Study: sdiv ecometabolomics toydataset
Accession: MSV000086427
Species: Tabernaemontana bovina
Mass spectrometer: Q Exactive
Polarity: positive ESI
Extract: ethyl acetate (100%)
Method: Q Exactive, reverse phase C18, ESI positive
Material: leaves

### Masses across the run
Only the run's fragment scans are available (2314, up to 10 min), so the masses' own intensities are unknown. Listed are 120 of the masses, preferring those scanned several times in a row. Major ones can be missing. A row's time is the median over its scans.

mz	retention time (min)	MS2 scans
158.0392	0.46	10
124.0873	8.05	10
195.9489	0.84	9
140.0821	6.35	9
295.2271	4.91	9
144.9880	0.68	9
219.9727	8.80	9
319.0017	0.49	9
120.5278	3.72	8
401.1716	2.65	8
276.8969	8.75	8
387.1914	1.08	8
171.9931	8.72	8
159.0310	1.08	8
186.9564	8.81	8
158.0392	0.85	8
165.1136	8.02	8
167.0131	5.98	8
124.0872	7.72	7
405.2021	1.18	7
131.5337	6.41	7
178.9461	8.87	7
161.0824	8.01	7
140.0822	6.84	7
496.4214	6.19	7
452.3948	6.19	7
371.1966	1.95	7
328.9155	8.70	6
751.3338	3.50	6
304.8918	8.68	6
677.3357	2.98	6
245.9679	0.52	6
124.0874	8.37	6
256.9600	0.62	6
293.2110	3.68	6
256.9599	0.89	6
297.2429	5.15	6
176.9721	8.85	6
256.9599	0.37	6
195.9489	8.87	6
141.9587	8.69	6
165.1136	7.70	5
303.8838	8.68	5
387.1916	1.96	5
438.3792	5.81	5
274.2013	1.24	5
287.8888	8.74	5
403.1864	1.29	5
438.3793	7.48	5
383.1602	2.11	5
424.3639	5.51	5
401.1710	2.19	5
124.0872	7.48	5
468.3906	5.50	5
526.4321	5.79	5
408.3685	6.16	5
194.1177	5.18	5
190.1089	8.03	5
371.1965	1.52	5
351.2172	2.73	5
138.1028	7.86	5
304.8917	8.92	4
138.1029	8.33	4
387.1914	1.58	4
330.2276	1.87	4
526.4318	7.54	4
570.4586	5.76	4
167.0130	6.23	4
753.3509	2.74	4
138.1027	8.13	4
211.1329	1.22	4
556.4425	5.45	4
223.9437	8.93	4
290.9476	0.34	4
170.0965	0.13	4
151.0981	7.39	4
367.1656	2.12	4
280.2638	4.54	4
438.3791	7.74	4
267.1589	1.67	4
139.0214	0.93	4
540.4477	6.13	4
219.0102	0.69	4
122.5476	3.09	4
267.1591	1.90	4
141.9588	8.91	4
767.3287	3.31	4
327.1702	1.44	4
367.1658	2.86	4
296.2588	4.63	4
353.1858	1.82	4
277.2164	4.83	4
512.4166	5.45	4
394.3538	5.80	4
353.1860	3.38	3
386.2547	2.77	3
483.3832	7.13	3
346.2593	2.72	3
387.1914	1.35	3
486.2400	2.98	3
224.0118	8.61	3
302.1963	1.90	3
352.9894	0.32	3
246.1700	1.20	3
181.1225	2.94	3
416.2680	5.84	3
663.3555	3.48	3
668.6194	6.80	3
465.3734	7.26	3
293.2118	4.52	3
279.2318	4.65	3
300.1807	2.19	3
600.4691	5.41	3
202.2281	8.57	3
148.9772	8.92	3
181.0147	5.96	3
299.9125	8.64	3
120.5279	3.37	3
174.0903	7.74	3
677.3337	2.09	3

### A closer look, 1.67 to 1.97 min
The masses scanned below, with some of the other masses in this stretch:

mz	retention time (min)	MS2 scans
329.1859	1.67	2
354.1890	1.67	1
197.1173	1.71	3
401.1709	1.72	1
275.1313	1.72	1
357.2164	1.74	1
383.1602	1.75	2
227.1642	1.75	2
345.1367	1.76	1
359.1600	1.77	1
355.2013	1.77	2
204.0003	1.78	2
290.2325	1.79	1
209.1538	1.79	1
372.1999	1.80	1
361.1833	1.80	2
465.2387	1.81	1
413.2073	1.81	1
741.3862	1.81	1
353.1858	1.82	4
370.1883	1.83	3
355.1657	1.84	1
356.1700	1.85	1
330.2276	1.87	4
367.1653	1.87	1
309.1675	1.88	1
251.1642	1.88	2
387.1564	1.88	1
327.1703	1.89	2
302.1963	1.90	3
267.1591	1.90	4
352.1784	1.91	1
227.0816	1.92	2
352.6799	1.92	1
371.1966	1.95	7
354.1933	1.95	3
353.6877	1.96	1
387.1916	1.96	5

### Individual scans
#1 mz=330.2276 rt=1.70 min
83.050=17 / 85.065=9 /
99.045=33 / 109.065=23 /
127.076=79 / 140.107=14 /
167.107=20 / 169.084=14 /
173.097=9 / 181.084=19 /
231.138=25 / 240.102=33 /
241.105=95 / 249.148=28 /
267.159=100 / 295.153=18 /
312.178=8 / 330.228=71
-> Ion formula probably C17H32NO5+.
Peak assignments:
83.050: C5H7O+
85.065: C5H9O+
99.045: C5H7O2+
109.065: C7H9O+
127.076: C7H11O2+
140.107: C8H14NO+ (C9H18O4 lost)
167.107: C10H15O2+ (C7H17NO3 lost)
173.097: C12H13O+
231.138: C15H19O2+
267.159: C15H23O4+
330.228: precursor
Possible structures (probability):
Arteether, CCOC1OC2OC3(C)CCC4C(C)CCC(C1C)C24OO3 as [M+NH4]+, p=0.21
CC(C)C(=O)CCC(=O)NCCOC(CO)CCC(=O)C(C)C as [M+H]+, p=0.03
other, p=0.76

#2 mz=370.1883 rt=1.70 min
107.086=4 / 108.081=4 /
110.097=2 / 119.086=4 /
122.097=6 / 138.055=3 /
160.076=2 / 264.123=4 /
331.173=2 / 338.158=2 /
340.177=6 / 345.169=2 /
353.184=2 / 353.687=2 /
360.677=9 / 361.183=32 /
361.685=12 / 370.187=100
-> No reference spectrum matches. No formula scored well. Neutral losses: CH2O to 340.177. Fragments with one fitting formula: 122.097 C8H12N+, 119.086 C9H11+, 108.081 C7H10N+, 107.086 C8H11+.

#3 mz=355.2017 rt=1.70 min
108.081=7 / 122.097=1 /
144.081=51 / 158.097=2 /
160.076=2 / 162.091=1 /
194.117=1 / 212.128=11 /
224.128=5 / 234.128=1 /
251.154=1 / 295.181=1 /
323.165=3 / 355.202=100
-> [M+H]+ of Yohimbine (C21H26N2O3); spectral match. COC(=O)C1C(O)CCC2CN3CCc4c([nH]c5ccccc45)C3CC21. Class: Yohimbine alkaloids.
Peak assignments:
144.081: C10H10N+
158.097: C11H12N+ (C10H15NO3 lost)
194.117: C11H16NO2+ (C10H11NO lost)
212.128: C11H18NO3+ (C10H9N lost)
224.128: C12H18NO3+ (C9H9N lost)
355.202: precursor

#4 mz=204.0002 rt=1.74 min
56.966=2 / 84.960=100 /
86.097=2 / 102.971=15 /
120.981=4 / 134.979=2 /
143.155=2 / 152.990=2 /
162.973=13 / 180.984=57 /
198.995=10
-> Likely inorganic or metal-containing ion.

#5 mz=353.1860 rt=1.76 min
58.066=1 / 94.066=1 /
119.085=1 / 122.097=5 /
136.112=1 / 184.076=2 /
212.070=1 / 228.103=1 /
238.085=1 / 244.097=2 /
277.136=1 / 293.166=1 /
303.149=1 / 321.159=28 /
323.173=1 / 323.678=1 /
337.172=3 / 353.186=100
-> The ion is C21H25N2O3+.
Peak assignments:
122.097: C8H12N+
184.076: C12H10NO+ (C9H15NO2 lost)
244.097: C14H14NO3+ (C7H11N lost)
321.159: C20H21N2O2+ (CH4O lost)
353.186: precursor

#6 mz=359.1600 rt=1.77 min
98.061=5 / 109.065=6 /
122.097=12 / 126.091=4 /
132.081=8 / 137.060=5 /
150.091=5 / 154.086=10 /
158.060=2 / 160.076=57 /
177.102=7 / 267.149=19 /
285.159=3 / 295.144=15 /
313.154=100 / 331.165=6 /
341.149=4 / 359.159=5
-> Likely formula C19H22N2O5 ([M+H]+, ion C19H23N2O5+).
Peak assignments:
98.061: C5H8NO+
109.065: C7H9O+
122.097: C8H12N+
126.091: C7H12NO+
132.081: C9H10N+
137.060: C8H9O2+
150.091: C9H12NO+
154.086: C8H12NO2+
160.076: C10H10NO+ (C9H13NO4 lost)
177.102: C10H13N2O+ (C9H10O4 lost)
267.149: C17H19N2O+ (C2H4O4 lost)
295.144: C18H19N2O2+ (CH2O2 + H2O lost)
313.154: C18H21N2O3+ (CH2O2 lost)
331.165: C18H23N2O4+ (CO lost)
359.159: precursor

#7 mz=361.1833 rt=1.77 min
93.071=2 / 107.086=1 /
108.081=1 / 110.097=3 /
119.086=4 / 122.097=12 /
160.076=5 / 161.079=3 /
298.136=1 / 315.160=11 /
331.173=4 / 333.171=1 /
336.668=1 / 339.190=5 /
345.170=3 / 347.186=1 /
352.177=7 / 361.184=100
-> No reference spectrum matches. No formula scored well. Neutral losses: CH2O to 331.173. Fragments with one fitting formula: 122.097 C8H12N+, 119.086 C9H11+, 110.097 C7H12N+, 108.081 C7H10N+, 107.086 C8H11+, 93.071 C7H9+.

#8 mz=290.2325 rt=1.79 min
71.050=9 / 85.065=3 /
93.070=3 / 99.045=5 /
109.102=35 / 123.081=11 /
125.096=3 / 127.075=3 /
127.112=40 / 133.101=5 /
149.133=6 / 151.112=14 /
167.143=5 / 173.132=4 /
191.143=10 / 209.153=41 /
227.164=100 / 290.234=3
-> Ion formula probably C15H32NO4+.
Peak assignments:
71.050: C4H7O+
99.045: C5H7O2+
109.102: C8H13+
123.081: C8H11O+
127.112: C8H15O+ (C7H17NO3 lost)
133.101: C10H13+
149.133: C11H17+
151.112: C10H15O+
191.143: C13H19O+
209.153: C13H21O2+
227.164: C13H23O3+
290.234: precursor

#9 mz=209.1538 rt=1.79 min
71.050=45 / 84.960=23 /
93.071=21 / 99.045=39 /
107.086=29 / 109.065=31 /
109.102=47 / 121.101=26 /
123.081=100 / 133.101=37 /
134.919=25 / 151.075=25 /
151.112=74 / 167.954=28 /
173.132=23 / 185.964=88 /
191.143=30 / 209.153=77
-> Likely formula C13H20O2 ([M+H]+, ion C13H21O2+).
Peak assignments:
71.050: C4H7O+ (C9H14O lost)
93.071: C7H9+ (C6H12O2 lost)
99.045: C5H7O2+ (C8H14 lost)
107.086: C8H11+ (C5H10O2 lost)
109.065: C7H9O+ (C6H12O lost)
109.102: C8H13+ (C5H8O2 lost)
121.101: C9H13+ (C4H8O2 lost)
123.081: C8H11O+ (C5H10O lost)
133.101: C10H13+ (C3H8O2 lost)
151.075: C9H11O2+ (C4H10 lost)
151.112: C10H15O+ (C3H6O lost)
173.132: C13H17+ (2 H2O lost)
191.143: C13H19O+ (H2O lost)
209.153: precursor
Possible structures for C13H20O2 [M+H]+ (probability):
CC(=O)C=CC12OC1(C)CCCC2(C)C, p=0.11
3,5,5-trimethyl-4-(3-oxobutyl)cyclohex-2-en-1-one, CC(=O)CCC1C(C)=CC(=O)CC1(C)C, p=0.09
other, p=0.80

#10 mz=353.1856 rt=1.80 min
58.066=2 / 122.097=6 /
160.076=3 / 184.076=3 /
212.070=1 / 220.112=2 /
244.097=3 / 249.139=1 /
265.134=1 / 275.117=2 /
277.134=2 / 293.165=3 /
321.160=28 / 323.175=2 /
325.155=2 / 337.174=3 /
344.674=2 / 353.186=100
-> The ion is C21H25N2O3+.
Peak assignments:
58.066: C3H8N+
122.097: C8H12N+
160.076: C10H10NO+ (C11H15NO2 lost)
184.076: C12H10NO+ (C9H15NO2 lost)
212.070: C13H10NO2+ (C8H15NO lost)
220.112: C16H14N+ (C5H11NO3 lost)
244.097: C14H14NO3+ (C7H11N lost)
249.139: C17H17N2+ (C4H8O3 lost)
265.134: C17H17N2O+ (C4H8O2 lost)
275.117: C18H15N2O+
277.134: C18H17N2O+ (C3H8O2 lost)
293.165: C19H21N2O+ (C2H4O2 lost)
321.160: C20H21N2O2+ (CH4O lost)
323.175: C20H23N2O2+ (CH2O lost)
325.155: C19H21N2O3+ (C2H4 lost)
353.186: precursor

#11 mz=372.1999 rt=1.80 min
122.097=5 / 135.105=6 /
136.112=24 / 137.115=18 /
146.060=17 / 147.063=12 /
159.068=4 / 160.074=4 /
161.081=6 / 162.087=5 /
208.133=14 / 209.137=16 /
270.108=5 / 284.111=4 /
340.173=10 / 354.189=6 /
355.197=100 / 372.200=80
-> The ion is C21H27N2O4+. The selected precursor is its M+1 isotope peak.

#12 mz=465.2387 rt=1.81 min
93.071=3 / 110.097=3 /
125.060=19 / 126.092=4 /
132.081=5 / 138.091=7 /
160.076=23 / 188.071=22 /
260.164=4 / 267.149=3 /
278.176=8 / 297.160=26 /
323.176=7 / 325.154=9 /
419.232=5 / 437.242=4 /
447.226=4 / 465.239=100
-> Ion formula probably C27H33N2O5+.
Peak assignments:
93.071: C7H9+
110.097: C7H12N+
125.060: C7H9O2+
126.092: C7H12NO+
132.081: C9H10N+
138.091: C8H12NO+
160.076: C10H10NO+
188.071: C11H10NO2+
260.164: C16H22NO2+
267.149: C17H19N2O+ (C10H14O4 lost)
278.176: C16H24NO3+ (C11H9NO2 lost)
297.160: C18H21N2O2+ (C9H12O3 lost)
323.176: C20H23N2O2+ (C7H10O3 lost)
325.154: C19H21N2O3+ (C8H12O2 lost)
419.232: C26H31N2O3+ (CH2O2 lost)
465.239: precursor

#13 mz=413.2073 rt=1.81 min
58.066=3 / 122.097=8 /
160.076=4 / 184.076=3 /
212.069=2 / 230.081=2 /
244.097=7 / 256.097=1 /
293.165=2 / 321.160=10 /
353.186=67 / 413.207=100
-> Likely formula C23H28N2O5 ([M+H]+, ion C23H29N2O5+). Likely class: Ibogan-type alkaloids.
Peak assignments:
58.066: C3H8N+
122.097: C8H12N+
160.076: C10H10NO+
244.097: C14H14NO3+ (C9H15NO2 lost)
321.160: C20H21N2O2+ (C3H8O3 lost)
353.186: C21H25N2O3+ (C2H4O2 lost)
413.207: precursor
Possible structures for C23H28N2O5 [M+H]+ (probability):
COC(=O)C12CC3CC(C(C)OC(C)=O)C1N(CCc1c2[nH]c2ccc(O)cc12)C3 (in silico), p=0.09
COC(=O)C12CC3CC(CCOC(C)=O)C1N(CCc1c2[nH]c2ccc(O)cc12)C3, p=0.08
other, p=0.83

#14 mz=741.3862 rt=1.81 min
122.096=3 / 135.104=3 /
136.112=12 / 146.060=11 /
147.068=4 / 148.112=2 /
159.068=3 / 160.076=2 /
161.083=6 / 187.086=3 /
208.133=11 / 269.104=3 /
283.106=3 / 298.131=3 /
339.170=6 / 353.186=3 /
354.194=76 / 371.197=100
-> Likely formula C21H26N2O4 ([2M+H]+, ion C42H53N4O8+). This ion alone may not settle the call.
Peak assignments:
136.112: C9H14N+
146.060: C9H8NO+
161.083: C8H9N4+
208.133: C12H18NO2+
339.170: C20H23N2O3+
354.194: C18H28NO6+
371.197: C21H27N2O4+

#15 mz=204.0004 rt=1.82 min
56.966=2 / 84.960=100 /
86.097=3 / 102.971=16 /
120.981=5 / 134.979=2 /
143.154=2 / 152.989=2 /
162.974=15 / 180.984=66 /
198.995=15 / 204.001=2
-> Likely inorganic or metal-containing ion.

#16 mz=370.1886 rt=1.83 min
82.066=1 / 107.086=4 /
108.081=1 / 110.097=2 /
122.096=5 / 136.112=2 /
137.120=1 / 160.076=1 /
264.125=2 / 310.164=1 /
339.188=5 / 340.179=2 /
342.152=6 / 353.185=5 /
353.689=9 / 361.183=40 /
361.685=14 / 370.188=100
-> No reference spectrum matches. No formula scored well. Fragments with one fitting formula: 122.096 C8H12N+, 110.097 C7H12N+, 107.086 C8H11+.

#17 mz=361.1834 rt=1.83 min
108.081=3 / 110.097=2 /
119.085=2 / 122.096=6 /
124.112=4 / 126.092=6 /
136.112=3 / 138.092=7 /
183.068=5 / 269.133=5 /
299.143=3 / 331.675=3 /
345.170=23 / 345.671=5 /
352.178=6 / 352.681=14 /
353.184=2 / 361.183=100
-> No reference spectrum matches. No formula scored well. Fragments with one fitting formula: 136.112 C9H14N+, 124.112 C8H14N+, 122.096 C8H12N+, 119.085 C9H11+, 110.097 C7H12N+, 108.081 C7H10N+.

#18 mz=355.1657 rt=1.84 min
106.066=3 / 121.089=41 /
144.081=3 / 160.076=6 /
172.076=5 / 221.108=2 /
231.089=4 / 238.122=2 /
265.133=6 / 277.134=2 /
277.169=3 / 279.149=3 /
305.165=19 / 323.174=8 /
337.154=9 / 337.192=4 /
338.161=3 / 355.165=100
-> The ion is C20H23N2O4+.
Peak assignments:
106.066: C7H8N+
121.089: C8H11N+•
144.081: C10H10N+
160.076: C10H10NO+ (C10H13NO3 lost)
172.076: C11H10NO+ (C9H13NO3 lost)
221.108: C15H13N2+ (C5H10O4 lost)
231.089: C13H13NO3+•
238.122: C16H16NO+ (C4H7NO3 lost)
265.133: C17H17N2O+ (C3H6O3 lost)
277.134: C18H17N2O+ (C2H6O3 lost)
277.169: C19H21N2+ (CH2O4 lost)
279.149: C18H19N2O+ (C2H4O3 lost)
337.154: C20H21N2O3+ (H2O lost)
355.165: precursor

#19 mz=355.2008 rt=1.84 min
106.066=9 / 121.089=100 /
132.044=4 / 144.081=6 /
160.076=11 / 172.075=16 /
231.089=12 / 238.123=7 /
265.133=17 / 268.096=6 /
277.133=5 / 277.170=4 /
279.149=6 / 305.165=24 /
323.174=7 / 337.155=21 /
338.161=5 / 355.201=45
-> Ion formula probably C21H27N2O3+.
Peak assignments:
106.066: C7H8N+
121.089: C8H11N+•
132.044: C8H6NO+
144.081: C10H10N+
160.076: C10H10NO+ (C11H17NO2 lost)
172.075: C11H10NO+ (C10H17NO2 lost)
231.089: C13H13NO3+•
238.123: C16H16NO+ (C5H11NO2 lost)
265.133: C17H17N2O+ (C4H10O2 lost)
268.096: C16H14NO3+ (C5H13N lost)
277.133: C18H17N2O+
277.170: C19H21N2+ (C2H6O3 lost)
279.149: C18H19N2O+ (C3H8O2 lost)
305.165: C20H21N2O+
355.201: precursor

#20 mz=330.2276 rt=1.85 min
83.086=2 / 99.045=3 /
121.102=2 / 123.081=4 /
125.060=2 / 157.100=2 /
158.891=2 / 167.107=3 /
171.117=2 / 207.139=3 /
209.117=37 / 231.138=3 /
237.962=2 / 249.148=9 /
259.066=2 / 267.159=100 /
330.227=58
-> Likely Arteether, CCOC1OC2OC3(C)CCC4C(C)CCC(C1C)C24OO3 (C17H28O5, [M+NH4]+). Likely class: Prenol lipids.
Peak assignments:
123.081: C8H11O+
249.148: C15H21O3+
267.159: C15H23O4+ (*C1OC2OC3(C)CCC4C(C)CCC(C1C)C24OO3)
330.227: precursor
Possible structures for C17H28O5 [M+NH4]+ (probability):
Arteether, CCOC1OC2OC3(C)CCC4C(C)CCC(C1C)C24OO3, p=0.87
other, p=0.13

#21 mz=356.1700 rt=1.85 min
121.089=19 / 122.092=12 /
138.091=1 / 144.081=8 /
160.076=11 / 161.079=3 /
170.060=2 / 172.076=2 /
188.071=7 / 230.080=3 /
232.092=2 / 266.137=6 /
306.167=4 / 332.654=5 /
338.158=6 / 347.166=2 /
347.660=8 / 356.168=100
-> Ion formula probably C20H23N2O4+. The selected precursor is its M+1 isotope peak.

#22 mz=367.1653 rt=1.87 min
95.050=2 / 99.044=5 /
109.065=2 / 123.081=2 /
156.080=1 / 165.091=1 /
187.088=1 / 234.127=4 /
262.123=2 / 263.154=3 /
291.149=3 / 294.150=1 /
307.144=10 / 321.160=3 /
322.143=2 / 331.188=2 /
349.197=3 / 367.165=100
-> Likely formula C21H22N2O4 ([M+H]+, ion C21H23N2O4+).
Peak assignments:
95.050: C6H7O+
99.044: C5H7O2+
109.065: C7H9O+
123.081: C8H11O+
156.080: C11H10N+
165.091: C10H13O2+
187.088: C11H11N2O+ (C10H12O3 lost)
234.127: C17H16N+ (C4H7NO4 lost)
262.123: C18H16NO+ (C3H7NO3 lost)
263.154: C18H19N2+ (C3H4O4 lost)
291.149: C19H19N2O+ (C2H4O3 lost)
294.150: C19H20NO2+ (C2H3NO2 lost)
307.144: C19H19N2O2+ (C2H4O2 lost)
321.160: C20H21N2O2+ (CH2O2 lost)
367.165: precursor
Possible structures for C21H22N2O4 [M+H]+ (probability):
CC=C1C[N+]2([O-])CCC34C(=Nc5ccccc53)C2CC1C4(C=O)C(=O)OC, p=0.16
CC=C1COC(O)C2(C(=O)OC)C1CC1=NCCc3c1n2c1ccccc31, p=0.08
other, p=0.76

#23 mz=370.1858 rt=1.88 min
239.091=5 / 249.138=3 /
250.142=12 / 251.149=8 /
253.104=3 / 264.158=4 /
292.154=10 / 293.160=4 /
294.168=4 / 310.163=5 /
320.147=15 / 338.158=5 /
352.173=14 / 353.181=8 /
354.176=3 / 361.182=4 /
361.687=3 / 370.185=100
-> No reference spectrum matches. Formula candidates: C16H29NNaO7+ 0.13.

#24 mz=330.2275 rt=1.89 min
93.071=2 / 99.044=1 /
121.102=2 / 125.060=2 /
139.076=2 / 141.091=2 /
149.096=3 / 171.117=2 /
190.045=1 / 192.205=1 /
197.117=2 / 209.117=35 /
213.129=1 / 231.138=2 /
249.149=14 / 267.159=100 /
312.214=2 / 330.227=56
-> Likely Arteether, CCOC1OC2OC3(C)CCC4C(C)CCC(C1C)C24OO3 (C17H28O5, [M+NH4]+). Likely class: Prenol lipids.
Peak assignments:
249.149: C15H21O3+
267.159: C15H23O4+ (*C1OC2OC3(C)CCC4C(C)CCC(C1C)C24OO3)
330.227: precursor
Possible structures for C17H28O5 [M+NH4]+ (probability):
Arteether, CCOC1OC2OC3(C)CCC4C(C)CCC(C1C)C24OO3, p=0.86
other, p=0.14

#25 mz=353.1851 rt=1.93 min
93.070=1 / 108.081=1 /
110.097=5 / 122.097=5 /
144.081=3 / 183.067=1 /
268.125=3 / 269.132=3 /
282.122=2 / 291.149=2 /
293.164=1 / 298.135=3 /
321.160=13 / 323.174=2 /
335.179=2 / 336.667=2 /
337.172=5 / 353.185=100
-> Appears at about the same time as scan 14, and together they fit one molecule, C21H26N2O4, as [2M+H]+ there and [M+H-H2O]+ here. So this ion is probably C21H25N2O3+.
Peak assignments:
93.070: C7H9+
108.081: C7H10N+
110.097: C7H12N+
122.097: C8H12N+
144.081: C10H10N+
291.149: C19H19N2O+ (C2H6O2 lost)
293.164: C19H21N2O+ (C2H4O2 lost)
321.160: C20H21N2O2+ (CH4O lost)
353.185: precursor

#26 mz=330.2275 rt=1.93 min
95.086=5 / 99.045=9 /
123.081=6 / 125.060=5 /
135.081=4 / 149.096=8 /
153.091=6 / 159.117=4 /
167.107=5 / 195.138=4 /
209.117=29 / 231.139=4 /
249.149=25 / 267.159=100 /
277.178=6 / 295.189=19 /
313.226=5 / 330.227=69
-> Likely Arteether, CCOC1OC2OC3(C)CCC4C(C)CCC(C1C)C24OO3 (C17H28O5, [M+NH4]+). Likely class: Prenol lipids.
Peak assignments:
95.086: C7H11+
99.045: C5H7O2+
123.081: C8H11O+
125.060: C7H9O2+
149.096: C10H13O+
153.091: C9H13O2+ (C8H19NO3 lost)
159.117: C12H15+
167.107: C10H15O2+ (C7H17NO3 lost)
231.139: C15H19O2+
249.149: C15H21O3+
267.159: C15H23O4+ (*C1OC2OC3(C)CCC4C(C)CCC(C1C)C24OO3)
330.227: precursor
Possible structures for C17H28O5 [M+NH4]+ (probability):
Arteether, CCOC1OC2OC3(C)CCC4C(C)CCC(C1C)C24OO3, p=0.84
other, p=0.16

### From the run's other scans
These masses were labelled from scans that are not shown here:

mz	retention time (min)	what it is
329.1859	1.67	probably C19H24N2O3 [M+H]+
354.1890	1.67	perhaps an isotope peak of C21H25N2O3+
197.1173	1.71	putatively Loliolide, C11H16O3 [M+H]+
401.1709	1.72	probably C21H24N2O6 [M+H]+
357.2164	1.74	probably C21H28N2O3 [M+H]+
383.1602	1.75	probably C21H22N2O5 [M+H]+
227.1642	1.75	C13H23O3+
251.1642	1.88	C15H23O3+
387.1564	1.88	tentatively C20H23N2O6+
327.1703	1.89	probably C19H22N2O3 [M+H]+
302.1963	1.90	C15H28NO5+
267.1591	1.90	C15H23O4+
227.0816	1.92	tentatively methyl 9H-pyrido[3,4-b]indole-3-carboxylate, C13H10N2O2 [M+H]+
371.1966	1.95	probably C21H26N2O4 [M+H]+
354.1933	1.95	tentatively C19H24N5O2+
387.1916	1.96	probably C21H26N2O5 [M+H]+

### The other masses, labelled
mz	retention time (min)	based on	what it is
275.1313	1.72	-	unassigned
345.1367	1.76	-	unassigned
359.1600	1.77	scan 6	probably C19H22N2O5 [M+H]+
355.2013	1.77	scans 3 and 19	putatively Yohimbine, C21H26N2O3 [M+H]+
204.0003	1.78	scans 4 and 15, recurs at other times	probably an inorganic or metal-containing ion (perhaps background, or a peak's tail)
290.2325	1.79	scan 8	tentatively C15H32NO4+
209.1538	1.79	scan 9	probably C13H20O2 [M+H]+
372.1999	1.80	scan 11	perhaps an isotope peak of C21H27N2O4+
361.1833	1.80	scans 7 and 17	unassigned
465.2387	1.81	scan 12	tentatively C27H33N2O5+
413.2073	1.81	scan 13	probably C23H28N2O5 [M+H]+
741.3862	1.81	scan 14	probably C21H26N2O4 [2M+H]+
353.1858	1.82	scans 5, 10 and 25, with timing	probably [M+H-H2O]+ of the molecule that gives 741.3862 (C21H26N2O4)
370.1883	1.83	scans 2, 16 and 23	unassigned
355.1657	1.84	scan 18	C20H23N2O4+
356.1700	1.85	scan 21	perhaps an isotope peak of C20H23N2O4+
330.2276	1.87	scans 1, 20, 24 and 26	likely Arteether, C17H28O5 [M+NH4]+
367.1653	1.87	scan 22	probably C21H22N2O4 [M+H]+
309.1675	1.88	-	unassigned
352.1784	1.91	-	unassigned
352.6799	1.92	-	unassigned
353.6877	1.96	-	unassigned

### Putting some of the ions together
- At 1.81 min, 2 masses probably come from one molecule, C21H26N2O4: 741.3862 [2M+H]+ and 353.1858 [M+H-H2O]+.